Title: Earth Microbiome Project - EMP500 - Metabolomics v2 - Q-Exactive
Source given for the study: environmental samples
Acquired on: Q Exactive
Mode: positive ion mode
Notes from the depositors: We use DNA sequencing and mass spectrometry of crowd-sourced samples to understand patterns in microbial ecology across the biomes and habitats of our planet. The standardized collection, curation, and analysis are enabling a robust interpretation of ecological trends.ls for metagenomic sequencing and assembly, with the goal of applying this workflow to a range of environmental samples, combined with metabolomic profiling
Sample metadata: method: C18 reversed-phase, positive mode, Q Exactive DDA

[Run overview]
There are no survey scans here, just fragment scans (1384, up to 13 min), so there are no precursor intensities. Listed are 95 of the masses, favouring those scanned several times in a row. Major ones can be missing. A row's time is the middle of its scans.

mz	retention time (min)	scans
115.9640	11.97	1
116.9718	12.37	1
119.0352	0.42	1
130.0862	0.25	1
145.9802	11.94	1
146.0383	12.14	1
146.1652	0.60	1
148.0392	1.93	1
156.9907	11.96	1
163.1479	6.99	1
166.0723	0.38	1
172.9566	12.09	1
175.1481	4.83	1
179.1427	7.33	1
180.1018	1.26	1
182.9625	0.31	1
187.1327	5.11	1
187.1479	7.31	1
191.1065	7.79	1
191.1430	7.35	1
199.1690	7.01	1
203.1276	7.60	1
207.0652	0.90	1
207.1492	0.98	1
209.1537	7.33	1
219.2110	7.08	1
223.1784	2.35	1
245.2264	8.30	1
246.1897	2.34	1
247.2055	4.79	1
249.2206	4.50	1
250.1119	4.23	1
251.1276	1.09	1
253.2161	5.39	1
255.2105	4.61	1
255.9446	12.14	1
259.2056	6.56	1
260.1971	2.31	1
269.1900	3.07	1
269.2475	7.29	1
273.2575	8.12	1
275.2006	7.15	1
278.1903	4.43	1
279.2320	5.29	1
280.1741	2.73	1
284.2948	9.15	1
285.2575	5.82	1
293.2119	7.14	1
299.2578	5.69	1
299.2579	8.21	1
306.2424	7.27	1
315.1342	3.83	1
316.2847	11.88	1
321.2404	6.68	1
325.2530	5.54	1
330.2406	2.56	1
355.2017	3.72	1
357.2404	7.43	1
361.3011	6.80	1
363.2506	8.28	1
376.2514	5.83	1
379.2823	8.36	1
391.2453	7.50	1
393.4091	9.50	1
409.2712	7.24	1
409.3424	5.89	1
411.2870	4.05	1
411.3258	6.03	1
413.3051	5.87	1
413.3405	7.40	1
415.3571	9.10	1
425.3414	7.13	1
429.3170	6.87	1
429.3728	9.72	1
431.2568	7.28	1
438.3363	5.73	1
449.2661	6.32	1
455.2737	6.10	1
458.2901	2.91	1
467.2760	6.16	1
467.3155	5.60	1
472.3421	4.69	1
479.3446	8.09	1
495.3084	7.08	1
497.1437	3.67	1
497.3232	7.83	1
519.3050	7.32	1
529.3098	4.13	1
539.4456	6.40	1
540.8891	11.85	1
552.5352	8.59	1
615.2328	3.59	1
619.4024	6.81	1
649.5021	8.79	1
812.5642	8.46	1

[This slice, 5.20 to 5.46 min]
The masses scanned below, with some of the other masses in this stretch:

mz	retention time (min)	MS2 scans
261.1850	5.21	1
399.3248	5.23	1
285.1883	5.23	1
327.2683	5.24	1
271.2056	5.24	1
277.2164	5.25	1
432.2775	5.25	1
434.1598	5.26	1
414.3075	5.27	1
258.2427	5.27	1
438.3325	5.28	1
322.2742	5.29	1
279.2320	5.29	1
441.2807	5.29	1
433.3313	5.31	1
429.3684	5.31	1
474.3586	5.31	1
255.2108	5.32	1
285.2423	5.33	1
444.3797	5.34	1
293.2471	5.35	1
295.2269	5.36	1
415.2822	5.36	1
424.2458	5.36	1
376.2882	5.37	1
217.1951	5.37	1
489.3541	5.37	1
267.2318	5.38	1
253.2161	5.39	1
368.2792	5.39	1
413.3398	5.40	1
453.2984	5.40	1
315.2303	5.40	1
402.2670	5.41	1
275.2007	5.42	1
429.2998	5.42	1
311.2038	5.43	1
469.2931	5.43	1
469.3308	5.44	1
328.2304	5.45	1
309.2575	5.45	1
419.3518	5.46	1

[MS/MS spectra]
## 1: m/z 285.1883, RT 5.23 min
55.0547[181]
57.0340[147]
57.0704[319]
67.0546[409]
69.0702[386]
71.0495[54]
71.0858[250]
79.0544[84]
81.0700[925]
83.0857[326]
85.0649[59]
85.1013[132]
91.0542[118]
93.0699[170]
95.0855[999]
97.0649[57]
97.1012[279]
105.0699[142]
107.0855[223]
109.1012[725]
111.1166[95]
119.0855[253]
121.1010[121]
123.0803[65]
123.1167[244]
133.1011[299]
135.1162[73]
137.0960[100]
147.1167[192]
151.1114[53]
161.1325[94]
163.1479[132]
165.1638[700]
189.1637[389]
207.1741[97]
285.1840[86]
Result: Low-mass fragments fit 165.1638 C12H21+, 163.1479 C12H19+, 151.1114 C10H15O+, 137.0960 C9H13O+, 123.1167 C9H15+, 123.0803 C8H11O+, 111.1166 C8H15+, 109.1012 C8H13+, 107.0855 C8H11+, 97.1012 C7H13+, 97.0649 C6H9O+, 95.0855 C7H11+, 93.0699 C7H9+, 85.1013 C6H13+, 85.0649 C5H9O+, 83.0857 C6H11+, 81.0700 C6H9+, 79.0544 C6H7+, 71.0858 C5H11+, 71.0495 C4H7O+, 69.0702 C5H9+, 67.0546 C5H7+, 57.0704 C4H9+. Ranked ion formulas (unconfirmed): C16H29O2S+ 0.40.

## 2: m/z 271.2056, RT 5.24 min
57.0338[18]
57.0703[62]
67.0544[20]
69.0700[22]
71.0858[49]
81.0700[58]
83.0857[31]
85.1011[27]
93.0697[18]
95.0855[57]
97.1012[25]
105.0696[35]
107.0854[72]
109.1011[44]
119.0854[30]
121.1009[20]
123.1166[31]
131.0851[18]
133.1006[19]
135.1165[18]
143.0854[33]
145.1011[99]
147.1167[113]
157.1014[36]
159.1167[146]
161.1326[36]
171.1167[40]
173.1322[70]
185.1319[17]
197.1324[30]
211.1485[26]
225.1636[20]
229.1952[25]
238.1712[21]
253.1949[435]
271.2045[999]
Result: Composition C19H27O+; not identified further. Estimated probability 1.00.
Peaks:
- 57.0338 C3H5O+
- 57.0703 C4H9+
- 67.0544 C5H7+
- 69.0700 C5H9+
- 71.0858 C5H11+
- 81.0700 C6H9+
- 83.0857 C6H11+
- 85.1011 C6H13+
- 93.0697 C7H9+
- 95.0855 C7H11+
- 97.1012 C7H13+
- 105.0696 C8H9+
- 107.0854 C8H11+
- 109.1011 C8H13+
- 119.0854 C9H11+
- 123.1166 C9H15+
- 131.0851 C10H11+
- 133.1006 C10H13+
- 143.0854 C11H11+
- 145.1011 C11H13+
- 147.1167 C11H15+
- 157.1014 C12H13+
- 159.1167 C12H15+
- 161.1326 C12H17+
- 171.1167 C13H15+
- 173.1322 C13H17+ loss of C6H10O
- 197.1324 C15H17+ loss of C4H10O
- 211.1485 C16H19+ loss of C3H8O
- 225.1636 C17H21+ loss of C2H6O
- 229.1952 C17H25+ loss of C2H2O
- 253.1949 C19H25+ loss of H2O
- 271.2045 C19H27O+ (precursor)

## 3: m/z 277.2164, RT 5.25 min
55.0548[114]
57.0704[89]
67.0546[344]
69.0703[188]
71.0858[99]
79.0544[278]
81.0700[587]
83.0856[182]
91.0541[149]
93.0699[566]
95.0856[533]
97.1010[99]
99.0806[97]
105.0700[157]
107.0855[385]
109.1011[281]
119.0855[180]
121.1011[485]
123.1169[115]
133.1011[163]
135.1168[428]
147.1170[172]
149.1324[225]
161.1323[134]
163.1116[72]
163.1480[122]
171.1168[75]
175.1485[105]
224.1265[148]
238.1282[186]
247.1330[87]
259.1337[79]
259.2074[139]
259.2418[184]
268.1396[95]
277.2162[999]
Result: Composition C18H29O2+; not identified further. Estimated probability 1.00.
Peaks:
- 55.0548 C4H7+
- 57.0704 C4H9+
- 67.0546 C5H7+
- 69.0703 C5H9+
- 71.0858 C5H11+
- 79.0544 C6H7+
- 81.0700 C6H9+
- 83.0856 C6H11+
- 91.0541 C7H7+
- 93.0699 C7H9+
- 95.0856 C7H11+
- 97.1010 C7H13+
- 99.0806 C6H11O+
- 105.0700 C8H9+
- 107.0855 C8H11+
- 109.1011 C8H13+
- 119.0855 C9H11+
- 123.1169 C9H15+
- 133.1011 C10H13+
- 147.1170 C11H15+
- 149.1324 C11H17+
- 161.1323 C12H17+
- 163.1116 C11H15O+
- 163.1480 C12H19+
- 175.1485 C13H19+
- 277.2162 C18H29O2+ (precursor)

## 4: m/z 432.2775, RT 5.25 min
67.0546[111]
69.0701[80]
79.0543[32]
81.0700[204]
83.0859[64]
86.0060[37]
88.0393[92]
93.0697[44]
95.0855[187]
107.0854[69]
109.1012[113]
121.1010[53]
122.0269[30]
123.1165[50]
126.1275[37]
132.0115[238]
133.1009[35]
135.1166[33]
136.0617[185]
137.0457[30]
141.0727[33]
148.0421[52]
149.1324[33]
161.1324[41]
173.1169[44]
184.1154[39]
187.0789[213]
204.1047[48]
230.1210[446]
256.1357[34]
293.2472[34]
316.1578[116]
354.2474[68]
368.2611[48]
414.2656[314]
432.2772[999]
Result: Mass differences fit CH2O2 + H2O to 368.2611. Low-mass fragments fit 173.1169 C9H17O3+, 161.1324 C12H17+, 149.1324 C11H17+, 137.0457 C5H5N4O+, 136.0617 C5H6N5+, 133.1009 C10H13+, 126.1275 C8H16N+, 123.1165 C9H15+, 109.1012 C8H13+, 107.0854 C8H11+, 95.0855 C7H11+, 93.0697 C7H9+, 88.0393 C3H6NO2+, 83.0859 C6H11+, 81.0700 C6H9+, 79.0543 C6H7+, 69.0701 C5H9+, 67.0546 C5H7+. Possible markers: 136.0617 (protonated adenine).

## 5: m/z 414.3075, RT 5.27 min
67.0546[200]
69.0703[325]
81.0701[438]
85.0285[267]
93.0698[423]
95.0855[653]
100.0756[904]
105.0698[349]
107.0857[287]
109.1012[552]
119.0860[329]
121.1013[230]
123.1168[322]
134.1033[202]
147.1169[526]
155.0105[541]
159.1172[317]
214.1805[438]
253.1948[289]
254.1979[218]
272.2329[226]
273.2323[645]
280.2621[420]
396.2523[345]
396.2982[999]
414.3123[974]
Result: Low-mass fragments fit 159.1172 C12H15+, 147.1169 C11H15+, 123.1168 C9H15+, 109.1012 C8H13+, 107.0857 C8H11+, 105.0698 C8H9+, 100.0756 C5H10NO+, 95.0855 C7H11+, 93.0698 C7H9+, 85.0285 C4H5O2+, 81.0701 C6H9+, 69.0703 C5H9+, 67.0546 C5H7+.

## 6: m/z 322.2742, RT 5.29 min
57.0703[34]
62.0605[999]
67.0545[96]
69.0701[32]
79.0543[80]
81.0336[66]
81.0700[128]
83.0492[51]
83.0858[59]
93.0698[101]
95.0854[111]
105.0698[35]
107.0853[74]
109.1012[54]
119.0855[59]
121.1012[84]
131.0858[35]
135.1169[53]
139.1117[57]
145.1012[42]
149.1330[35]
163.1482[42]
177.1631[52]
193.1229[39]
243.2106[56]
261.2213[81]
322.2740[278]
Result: A weak lead: NAE 18:3, C20H35NO2, [M+H]+. Estimated probability 0.96.
Peaks:
- 62.0605 C2H8NO+
- 67.0545 C5H7+
- 79.0543 C6H7+
- 81.0336 C5H5O+
- 81.0700 C6H9+
- 83.0492 C5H7O+
- 83.0858 C6H11+
- 93.0698 C7H9+
- 95.0854 C7H11+
- 107.0853 C8H11+
- 109.1012 C8H13+
- 119.0855 C9H11+
- 139.1117 C9H15O+
- 145.1012 C11H13+
- 163.1482 C12H19+
- 177.1631 C13H21+
- 243.2106 C18H27+
- 261.2213 C18H29O+ loss of C2H7NO
- 322.2740 C20H36NO2+ (precursor)

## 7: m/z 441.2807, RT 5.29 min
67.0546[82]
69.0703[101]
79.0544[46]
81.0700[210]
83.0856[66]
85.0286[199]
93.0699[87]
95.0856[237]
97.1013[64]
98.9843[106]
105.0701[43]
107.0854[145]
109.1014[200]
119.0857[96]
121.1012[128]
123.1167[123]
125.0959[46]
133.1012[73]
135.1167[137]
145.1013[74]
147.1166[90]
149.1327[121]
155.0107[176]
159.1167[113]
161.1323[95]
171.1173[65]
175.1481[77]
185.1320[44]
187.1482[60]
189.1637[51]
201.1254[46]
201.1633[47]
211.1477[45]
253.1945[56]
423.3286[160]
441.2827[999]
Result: Low-mass fragments fit 161.1323 C12H17+, 159.1167 C12H15+, 149.1327 C11H17+, 147.1166 C11H15+, 145.1013 C11H13+, 133.1012 C10H13+, 125.0959 C8H13O+, 123.1167 C9H15+, 119.0857 C9H11+, 109.1014 C8H13+, 107.0854 C8H11+, 105.0701 C8H9+, 97.1013 C7H13+, 95.0856 C7H11+, 93.0699 C7H9+, 85.0286 C4H5O2+, 83.0856 C6H11+, 81.0700 C6H9+, 79.0544 C6H7+, 69.0703 C5H9+, 67.0546 C5H7+. Ranked ion formulas (unconfirmed): C19H41N2O9+ 0.12.

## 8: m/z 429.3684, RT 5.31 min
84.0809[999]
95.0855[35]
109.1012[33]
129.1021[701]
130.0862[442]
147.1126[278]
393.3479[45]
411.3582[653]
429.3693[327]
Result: Tentatively 6-amino-2-(12-hydroxyoctadecanoylamino)hexanoic acid, CCCCCCC(O)CCCCCCCCCCC(=O)NC(CCCCN)C(=O)O or a related isomer (C24H48N2O4, [M+H]+). Estimated probability 0.52. Class: Carboxylic acids and derivatives.
Structure candidates for C24H48N2O4 [M+H]+, most likely first:
- 6-amino-2-(12-hydroxyoctadecanoylamino)hexanoic acid, CCCCCCC(O)CCCCCCCCCCC(=O)NC(CCCCN)C(=O)O 0.26
- CCCCCCC(O)CCCCCCCCCCC(=O)NCCCCC(N)C(=O)O (in silico) 0.03
- other 0.71
Peaks:
- 84.0809 C5H10N+
- 129.1021 C6H13N2O+
- 130.0862 C6H12NO2+
- 147.1126 C6H15N2O2+
- 393.3479 C24H45N2O2+ loss of 2 H2O
- 411.3582 C24H47N2O3+ loss of H2O
- 429.3693 C24H49N2O4+ (precursor)

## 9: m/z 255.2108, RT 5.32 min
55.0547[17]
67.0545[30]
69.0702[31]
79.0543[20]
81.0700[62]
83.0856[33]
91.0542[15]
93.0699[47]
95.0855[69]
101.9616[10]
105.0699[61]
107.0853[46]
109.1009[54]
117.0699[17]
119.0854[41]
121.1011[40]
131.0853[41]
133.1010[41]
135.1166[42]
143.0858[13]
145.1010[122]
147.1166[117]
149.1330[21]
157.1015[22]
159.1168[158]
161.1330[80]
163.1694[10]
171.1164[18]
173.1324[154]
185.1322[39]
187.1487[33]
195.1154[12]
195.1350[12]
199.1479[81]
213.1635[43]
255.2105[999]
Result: Composition C19H27+; not identified further. Estimated probability 1.00. Class: Steroids and steroid derivatives.
Peaks:
- 55.0547 C4H7+
- 67.0545 C5H7+
- 69.0702 C5H9+
- 79.0543 C6H7+
- 81.0700 C6H9+
- 83.0856 C6H11+
- 91.0542 C7H7+
- 93.0699 C7H9+
- 95.0855 C7H11+
- 105.0699 C8H9+
- 107.0853 C8H11+
- 109.1009 C8H13+
- 117.0699 C9H9+
- 119.0854 C9H11+
- 131.0853 C10H11+
- 133.1010 C10H13+
- 143.0858 C11H11+
- 145.1010 C11H13+
- 147.1166 C11H15+
- 149.1330 C11H17+
- 157.1015 C12H13+ loss of C7H14
- 159.1168 C12H15+ loss of C7H12
- 161.1330 C12H17+ loss of C7H10
- 171.1164 C13H15+ loss of C6H12
- 173.1324 C13H17+ loss of C6H10
- 185.1322 C14H17+ loss of C5H10
- 187.1487 C14H19+ loss of C5H8
- 199.1479 C15H19+ loss of C4H8
- 213.1635 C16H21+ loss of C3H6
- 255.2105 C19H27+ (precursor)

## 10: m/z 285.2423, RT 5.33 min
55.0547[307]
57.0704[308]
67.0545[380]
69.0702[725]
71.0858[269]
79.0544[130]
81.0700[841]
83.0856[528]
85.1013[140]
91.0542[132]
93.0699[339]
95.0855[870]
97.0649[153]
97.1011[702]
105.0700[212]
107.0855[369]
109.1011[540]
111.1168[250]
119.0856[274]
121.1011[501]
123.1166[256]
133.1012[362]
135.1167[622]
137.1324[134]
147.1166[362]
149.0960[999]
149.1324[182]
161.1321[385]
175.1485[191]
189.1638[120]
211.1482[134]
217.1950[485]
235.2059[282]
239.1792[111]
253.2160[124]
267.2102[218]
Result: Composition C17H33O3+; not identified further. Estimated probability 1.00. Class: Fatty Acyls.
Peaks:
- 55.0547 C4H7+
- 57.0704 C4H9+
- 67.0545 C5H7+
- 69.0702 C5H9+
- 71.0858 C5H11+
- 79.0544 C6H7+
- 81.0700 C6H9+
- 83.0856 C6H11+
- 85.1013 C6H13+
- 91.0542 C7H7+
- 93.0699 C7H9+
- 95.0855 C7H11+
- 97.0649 C6H9O+
- 97.1011 C7H13+
- 105.0700 C8H9+
- 107.0855 C8H11+
- 109.1011 C8H13+
- 111.1168 C8H15+
- 119.0856 C9H11+
- 123.1166 C9H15+
- 133.1012 C10H13+
- 137.1324 C10H17+
- 147.1166 C11H15+
- 149.0960 C10H13O+
- 149.1324 C11H17+
- 189.1638 C14H21+
- 217.1950 C16H25+
- 235.2059 C16H27O+
- 253.2160 C16H29O2+ loss of CH4O

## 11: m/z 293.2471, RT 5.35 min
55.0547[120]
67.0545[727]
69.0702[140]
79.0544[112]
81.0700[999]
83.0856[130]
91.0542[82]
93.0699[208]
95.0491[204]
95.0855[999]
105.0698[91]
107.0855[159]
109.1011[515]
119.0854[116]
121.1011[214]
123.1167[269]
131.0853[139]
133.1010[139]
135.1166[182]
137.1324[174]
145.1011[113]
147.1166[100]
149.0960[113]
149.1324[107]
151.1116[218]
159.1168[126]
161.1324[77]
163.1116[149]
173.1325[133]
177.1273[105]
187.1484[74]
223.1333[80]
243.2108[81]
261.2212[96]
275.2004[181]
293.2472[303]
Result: A weak lead: FA 18:3 methyl ester, C19H32O2, [M+H]+. Estimated probability 0.58.
Peaks:
- 55.0547 C4H7+
- 67.0545 C5H7+
- 69.0702 C5H9+
- 79.0544 C6H7+
- 81.0700 C6H9+
- 83.0856 C6H11+
- 91.0542 C7H7+
- 93.0699 C7H9+
- 95.0491 C6H7O+
- 95.0855 C7H11+
- 105.0698 C8H9+
- 107.0855 C8H11+
- 109.1011 C8H13+
- 119.0854 C9H11+
- 123.1167 C9H15+
- 131.0853 C10H11+
- 133.1010 C10H13+
- 137.1324 C10H17+
- 145.1011 C11H13+
- 147.1166 C11H15+
- 149.0960 C10H13O+
- 149.1324 C11H17+
- 151.1116 C10H15O+
- 159.1168 C12H15+
- 161.1324 C12H17+
- 163.1116 C11H15O+
- 177.1273 C12H17O+
- 243.2108 C18H27+
- 261.2212 C18H29O+ loss of CH4O
- 293.2472 C19H33O2+ (precursor)

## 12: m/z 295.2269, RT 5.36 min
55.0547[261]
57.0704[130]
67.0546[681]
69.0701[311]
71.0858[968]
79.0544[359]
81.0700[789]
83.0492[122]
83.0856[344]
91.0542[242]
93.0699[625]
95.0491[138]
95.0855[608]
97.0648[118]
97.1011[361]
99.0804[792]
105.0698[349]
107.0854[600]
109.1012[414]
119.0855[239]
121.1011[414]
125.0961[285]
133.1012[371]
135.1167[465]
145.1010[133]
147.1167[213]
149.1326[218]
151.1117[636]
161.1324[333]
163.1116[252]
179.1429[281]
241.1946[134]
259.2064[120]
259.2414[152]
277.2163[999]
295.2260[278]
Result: A weak lead: FA 18:3;O, C18H30O3, [M+H]+. Estimated probability 0.54.
Peaks:
- 55.0547 C4H7+
- 57.0704 C4H9+
- 67.0546 C5H7+
- 69.0701 C5H9+
- 71.0858 C5H11+
- 79.0544 C6H7+
- 81.0700 C6H9+
- 83.0492 C5H7O+
- 83.0856 C6H11+
- 91.0542 C7H7+
- 93.0699 C7H9+
- 95.0491 C6H7O+
- 95.0855 C7H11+
- 97.0648 C6H9O+
- 97.1011 C7H13+
- 99.0804 C6H11O+
- 105.0698 C8H9+
- 107.0854 C8H11+
- 109.1012 C8H13+
- 119.0855 C9H11+
- 125.0961 C8H13O+
- 133.1012 C10H13+
- 145.1010 C11H13+
- 147.1167 C11H15+
- 149.1326 C11H17+
- 151.1117 C10H15O+
- 161.1324 C12H17+
- 163.1116 C11H15O+
- 179.1429 C12H19O+
- 241.1946 C18H25+ loss of 3 H2O
- 259.2064 C18H27O+ loss of 2 H2O
- 277.2163 C18H29O2+ loss of H2O
- 295.2260 C18H31O3+ (precursor)

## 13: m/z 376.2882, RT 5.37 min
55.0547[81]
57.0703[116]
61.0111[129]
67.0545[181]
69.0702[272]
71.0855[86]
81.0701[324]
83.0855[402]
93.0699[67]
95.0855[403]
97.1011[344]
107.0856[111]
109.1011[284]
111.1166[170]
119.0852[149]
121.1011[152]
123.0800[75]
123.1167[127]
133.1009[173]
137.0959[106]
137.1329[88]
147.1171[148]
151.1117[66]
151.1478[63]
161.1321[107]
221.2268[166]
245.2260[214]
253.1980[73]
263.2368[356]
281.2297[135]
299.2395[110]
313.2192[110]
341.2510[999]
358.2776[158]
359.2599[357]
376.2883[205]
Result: Ion formula probably C20H42NO3S+. A better scan would help confirm this. Estimated probability 0.78.
Peaks:
- 55.0547 C4H7+
- 57.0703 C4H9+
- 61.0111 C2H5S+
- 67.0545 C5H7+
- 69.0702 C5H9+
- 71.0855 C5H11+
- 81.0701 C6H9+
- 83.0855 C6H11+
- 93.0699 C7H9+
- 95.0855 C7H11+
- 97.1011 C7H13+
- 107.0856 C8H11+
- 109.1011 C8H13+
- 111.1166 C8H15+
- 119.0852 C9H11+
- 123.0800 C8H11O+
- 123.1167 C9H15+
- 133.1009 C10H13+
- 137.0959 C9H13O+
- 137.1329 C10H17+
- 147.1171 C11H15+
- 151.1117 C10H15O+
- 151.1478 C11H19+
- 161.1321 C12H17+
- 221.2268 C16H29+
- 245.2260 C18H29+
- 263.2368 C18H31O+
- 281.2297 C18H33S+
- 299.2395 C18H35OS+ loss of C2H7NO2
- 313.2192 C18H33O2S+
- 341.2510 C20H37O2S+ loss of H2O + NH3
- 358.2776 C20H40NO2S+ loss of H2O
- 376.2883 C20H42NO3S+ (precursor)

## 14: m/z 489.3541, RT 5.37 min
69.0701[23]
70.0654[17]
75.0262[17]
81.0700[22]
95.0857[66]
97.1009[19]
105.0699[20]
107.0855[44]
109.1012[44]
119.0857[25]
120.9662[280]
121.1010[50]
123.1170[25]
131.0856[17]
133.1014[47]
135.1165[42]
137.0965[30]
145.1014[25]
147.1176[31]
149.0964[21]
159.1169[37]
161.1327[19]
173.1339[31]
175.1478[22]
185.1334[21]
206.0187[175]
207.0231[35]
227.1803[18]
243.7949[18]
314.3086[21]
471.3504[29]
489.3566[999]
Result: Low-mass fragments fit 161.1327 C12H17+, 159.1169 C12H15+, 149.0964 C10H13O+, 145.1014 C11H13+, 137.0965 C9H13O+, 133.1014 C10H13+, 131.0856 C10H11+, 123.1170 C9H15+, 119.0857 C9H11+, 109.1012 C8H13+, 107.0855 C8H11+, 105.0699 C8H9+, 97.1009 C7H13+, 95.0857 C7H11+, 81.0700 C6H9+, 70.0654 C4H8N+, 69.0701 C5H9+.

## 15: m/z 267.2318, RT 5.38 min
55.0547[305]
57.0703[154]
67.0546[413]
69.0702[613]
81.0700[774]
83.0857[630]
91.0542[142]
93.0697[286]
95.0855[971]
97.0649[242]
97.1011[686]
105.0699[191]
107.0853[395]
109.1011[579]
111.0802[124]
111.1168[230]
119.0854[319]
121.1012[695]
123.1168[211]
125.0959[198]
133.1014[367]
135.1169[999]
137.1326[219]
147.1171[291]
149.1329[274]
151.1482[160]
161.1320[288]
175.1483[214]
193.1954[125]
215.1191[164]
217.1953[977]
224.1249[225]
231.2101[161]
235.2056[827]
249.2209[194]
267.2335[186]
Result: Composition C17H31O2+; not identified further. Estimated probability 1.00.
Peaks:
- 55.0547 C4H7+
- 57.0703 C4H9+
- 67.0546 C5H7+
- 69.0702 C5H9+
- 81.0700 C6H9+
- 83.0857 C6H11+
- 91.0542 C7H7+
- 93.0697 C7H9+
- 95.0855 C7H11+
- 97.0649 C6H9O+
- 97.1011 C7H13+
- 105.0699 C8H9+
- 107.0853 C8H11+
- 109.1011 C8H13+
- 111.0802 C7H11O+
- 111.1168 C8H15+
- 119.0854 C9H11+
- 123.1168 C9H15+
- 125.0959 C8H13O+
- 133.1014 C10H13+
- 137.1326 C10H17+
- 149.1329 C11H17+
- 151.1482 C11H19+
- 193.1954 C14H25+ loss of C3H6O2
- 217.1953 C16H25+
- 231.2101 C17H27+ loss of 2 H2O
- 235.2056 C16H27O+ loss of CH4O
- 249.2209 C17H29O+ loss of H2O
- 267.2335 C17H31O2+ (precursor)

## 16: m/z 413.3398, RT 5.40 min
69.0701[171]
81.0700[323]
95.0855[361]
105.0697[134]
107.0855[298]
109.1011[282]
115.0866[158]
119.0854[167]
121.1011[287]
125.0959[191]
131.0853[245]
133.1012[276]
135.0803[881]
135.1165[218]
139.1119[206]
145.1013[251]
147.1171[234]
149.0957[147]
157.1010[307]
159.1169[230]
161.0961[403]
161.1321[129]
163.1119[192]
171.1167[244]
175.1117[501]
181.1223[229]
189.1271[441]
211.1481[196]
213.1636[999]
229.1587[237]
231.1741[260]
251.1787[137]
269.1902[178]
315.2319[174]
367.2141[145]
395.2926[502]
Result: Ion formula probably C28H45O2+. A better scan would help confirm this. Estimated probability 0.71.
Peaks:
- 69.0701 C5H9+
- 81.0700 C6H9+
- 95.0855 C7H11+
- 105.0697 C8H9+
- 107.0855 C8H11+
- 109.1011 C8H13+
- 119.0854 C9H11+
- 125.0959 C8H13O+
- 131.0853 C10H11+
- 133.1012 C10H13+
- 135.0803 C9H11O+
- 139.1119 C9H15O+
- 145.1013 C11H13+
- 147.1171 C11H15+
- 149.0957 C10H13O+
- 157.1010 C12H13+
- 159.1169 C12H15+
- 161.0961 C11H13O+
- 161.1321 C12H17+
- 163.1119 C11H15O+
- 171.1167 C13H15+
- 175.1117 C12H15O+
- 181.1223 C11H17O2+
- 189.1271 C13H17O+
- 211.1481 C16H19+
- 213.1636 C16H21+
- 229.1587 C16H21O+
- 231.1741 C16H23O+
- 269.1902 C19H25O+
- 315.2319 C21H31O2+ loss of C7H14

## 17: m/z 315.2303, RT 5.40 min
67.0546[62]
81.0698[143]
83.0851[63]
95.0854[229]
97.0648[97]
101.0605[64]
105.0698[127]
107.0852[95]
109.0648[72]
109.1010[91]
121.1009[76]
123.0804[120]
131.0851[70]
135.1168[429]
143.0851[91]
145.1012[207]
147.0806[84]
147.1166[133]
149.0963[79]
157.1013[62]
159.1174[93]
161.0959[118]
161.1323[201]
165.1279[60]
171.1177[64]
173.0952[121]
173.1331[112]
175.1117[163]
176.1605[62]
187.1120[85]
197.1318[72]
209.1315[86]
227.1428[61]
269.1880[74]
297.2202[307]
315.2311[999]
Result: Ion formula probably C19H32NaO2+. A better scan would help confirm this. Estimated probability 0.64.
Peaks:
- 67.0546 C5H7+
- 81.0698 C6H9+
- 83.0851 C6H11+
- 95.0854 C7H11+
- 97.0648 C6H9O+
- 101.0605 C5H9O2+
- 105.0698 C8H9+
- 107.0852 C8H11+
- 109.0648 C7H9O+
- 109.1010 C8H13+
- 123.0804 C8H11O+
- 131.0851 C10H11+
- 143.0851 C11H11+
- 145.1012 C11H13+
- 147.0806 C10H11O+
- 147.1166 C11H15+
- 149.0963 C10H13O+
- 157.1013 C12H13+
- 159.1174 C12H15+
- 161.0959 C11H13O+
- 161.1323 C12H17+
- 165.1279 C11H17O+
- 171.1177 C13H15+
- 173.1331 C13H17+
- 175.1117 C12H15O+
- 269.1880 C17H26NaO+ loss of C2H6O
- 315.2311 C19H32NaO2+ (precursor)

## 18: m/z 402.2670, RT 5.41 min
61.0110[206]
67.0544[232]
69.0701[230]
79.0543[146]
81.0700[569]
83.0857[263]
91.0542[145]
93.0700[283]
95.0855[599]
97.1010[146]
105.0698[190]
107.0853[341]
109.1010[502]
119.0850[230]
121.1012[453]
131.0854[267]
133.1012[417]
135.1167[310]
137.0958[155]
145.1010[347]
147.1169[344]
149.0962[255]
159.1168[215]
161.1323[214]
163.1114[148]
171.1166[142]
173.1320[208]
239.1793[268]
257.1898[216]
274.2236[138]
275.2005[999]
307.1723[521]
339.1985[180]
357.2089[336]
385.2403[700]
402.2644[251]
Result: Ion formula probably C21H40NO4S+. Estimated probability 0.69.
Peaks:
- 61.0110 C2H5S+
- 67.0544 C5H7+
- 69.0701 C5H9+
- 79.0543 C6H7+
- 81.0700 C6H9+
- 83.0857 C6H11+
- 91.0542 C7H7+
- 93.0700 C7H9+
- 95.0855 C7H11+
- 97.1010 C7H13+
- 105.0698 C8H9+
- 107.0853 C8H11+
- 109.1010 C8H13+
- 119.0850 C9H11+
- 131.0854 C10H11+
- 133.1012 C10H13+
- 137.0958 C9H13O+
- 145.1010 C11H13+
- 147.1169 C11H15+
- 149.0962 C10H13O+
- 159.1168 C12H15+
- 161.1323 C12H17+
- 163.1114 C11H15O+
- 171.1166 C13H15+
- 173.1320 C13H17+
- 239.1793 C18H23+
- 257.1898 C18H25O+
- 275.2005 C18H27O2+
- 307.1723 C18H27O2S+
- 339.1985 C19H31O3S+
- 357.2089 C19H33O4S+ loss of C2H7N
- 385.2403 C21H37O4S+ loss of NH3
- 402.2644 C21H40NO4S+ (precursor)

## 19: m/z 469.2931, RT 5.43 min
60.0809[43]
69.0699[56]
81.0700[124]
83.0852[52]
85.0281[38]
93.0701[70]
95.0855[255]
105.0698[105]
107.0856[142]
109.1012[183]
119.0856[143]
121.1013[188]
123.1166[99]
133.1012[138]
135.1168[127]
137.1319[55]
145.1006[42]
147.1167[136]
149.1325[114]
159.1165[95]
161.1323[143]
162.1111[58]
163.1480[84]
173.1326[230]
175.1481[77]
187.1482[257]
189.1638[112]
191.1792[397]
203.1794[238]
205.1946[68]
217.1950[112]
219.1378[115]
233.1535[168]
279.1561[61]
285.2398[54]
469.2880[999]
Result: Low-mass fragments fit 173.1326 C13H17+, 163.1480 C12H19+, 161.1323 C12H17+, 159.1165 C12H15+, 149.1325 C11H17+, 147.1167 C11H15+, 133.1012 C10H13+, 123.1166 C9H15+, 119.0856 C9H11+, 109.1012 C8H13+, 107.0856 C8H11+, 105.0698 C8H9+, 95.0855 C7H11+, 93.0701 C7H9+, 85.0281 C4H5O2+, 83.0852 C6H11+, 81.0700 C6H9+, 69.0699 C5H9+, 60.0809 C3H10N+.

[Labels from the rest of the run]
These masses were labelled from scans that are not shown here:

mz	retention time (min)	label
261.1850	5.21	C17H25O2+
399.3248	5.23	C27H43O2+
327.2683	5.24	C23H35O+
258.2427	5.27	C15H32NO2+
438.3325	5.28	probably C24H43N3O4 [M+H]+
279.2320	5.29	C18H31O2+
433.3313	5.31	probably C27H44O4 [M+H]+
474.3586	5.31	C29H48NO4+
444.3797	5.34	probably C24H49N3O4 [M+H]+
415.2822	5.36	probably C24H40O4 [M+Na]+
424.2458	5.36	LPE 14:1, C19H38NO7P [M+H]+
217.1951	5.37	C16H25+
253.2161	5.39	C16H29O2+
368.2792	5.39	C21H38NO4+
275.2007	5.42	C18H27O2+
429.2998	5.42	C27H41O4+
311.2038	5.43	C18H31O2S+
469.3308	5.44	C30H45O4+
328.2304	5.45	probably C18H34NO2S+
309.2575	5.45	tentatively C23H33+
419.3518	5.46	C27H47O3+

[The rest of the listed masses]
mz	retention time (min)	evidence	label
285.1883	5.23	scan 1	unknown
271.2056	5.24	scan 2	C19H27O+
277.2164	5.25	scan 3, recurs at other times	C18H29O2+ (perhaps background, or a peak's tail)
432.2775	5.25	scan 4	unknown
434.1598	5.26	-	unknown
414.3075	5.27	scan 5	unknown
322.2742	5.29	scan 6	tentatively NAE 18:3, C20H35NO2 [M+H]+
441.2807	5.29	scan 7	unknown
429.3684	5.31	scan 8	tentatively 6-amino-2-(12-hydroxyoctadecanoylamino)hexanoic acid or an isomer, C24H48N2O4 [M+H]+
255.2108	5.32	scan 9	C19H27+
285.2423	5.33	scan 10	C17H33O3+
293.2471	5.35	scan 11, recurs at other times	tentatively FA 18:3 methyl ester, C19H32O2 [M+H]+ (perhaps background, or a peak's tail)
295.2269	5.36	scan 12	tentatively FA 18:3;O, C18H30O3 [M+H]+
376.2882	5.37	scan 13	tentatively C20H42NO3S+
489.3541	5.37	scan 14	unknown
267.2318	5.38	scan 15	C17H31O2+
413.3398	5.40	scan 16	tentatively C28H45O2+
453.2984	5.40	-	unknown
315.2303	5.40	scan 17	tentatively C19H32NaO2+
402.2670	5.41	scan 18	tentatively C21H40NO4S+
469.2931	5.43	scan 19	unknown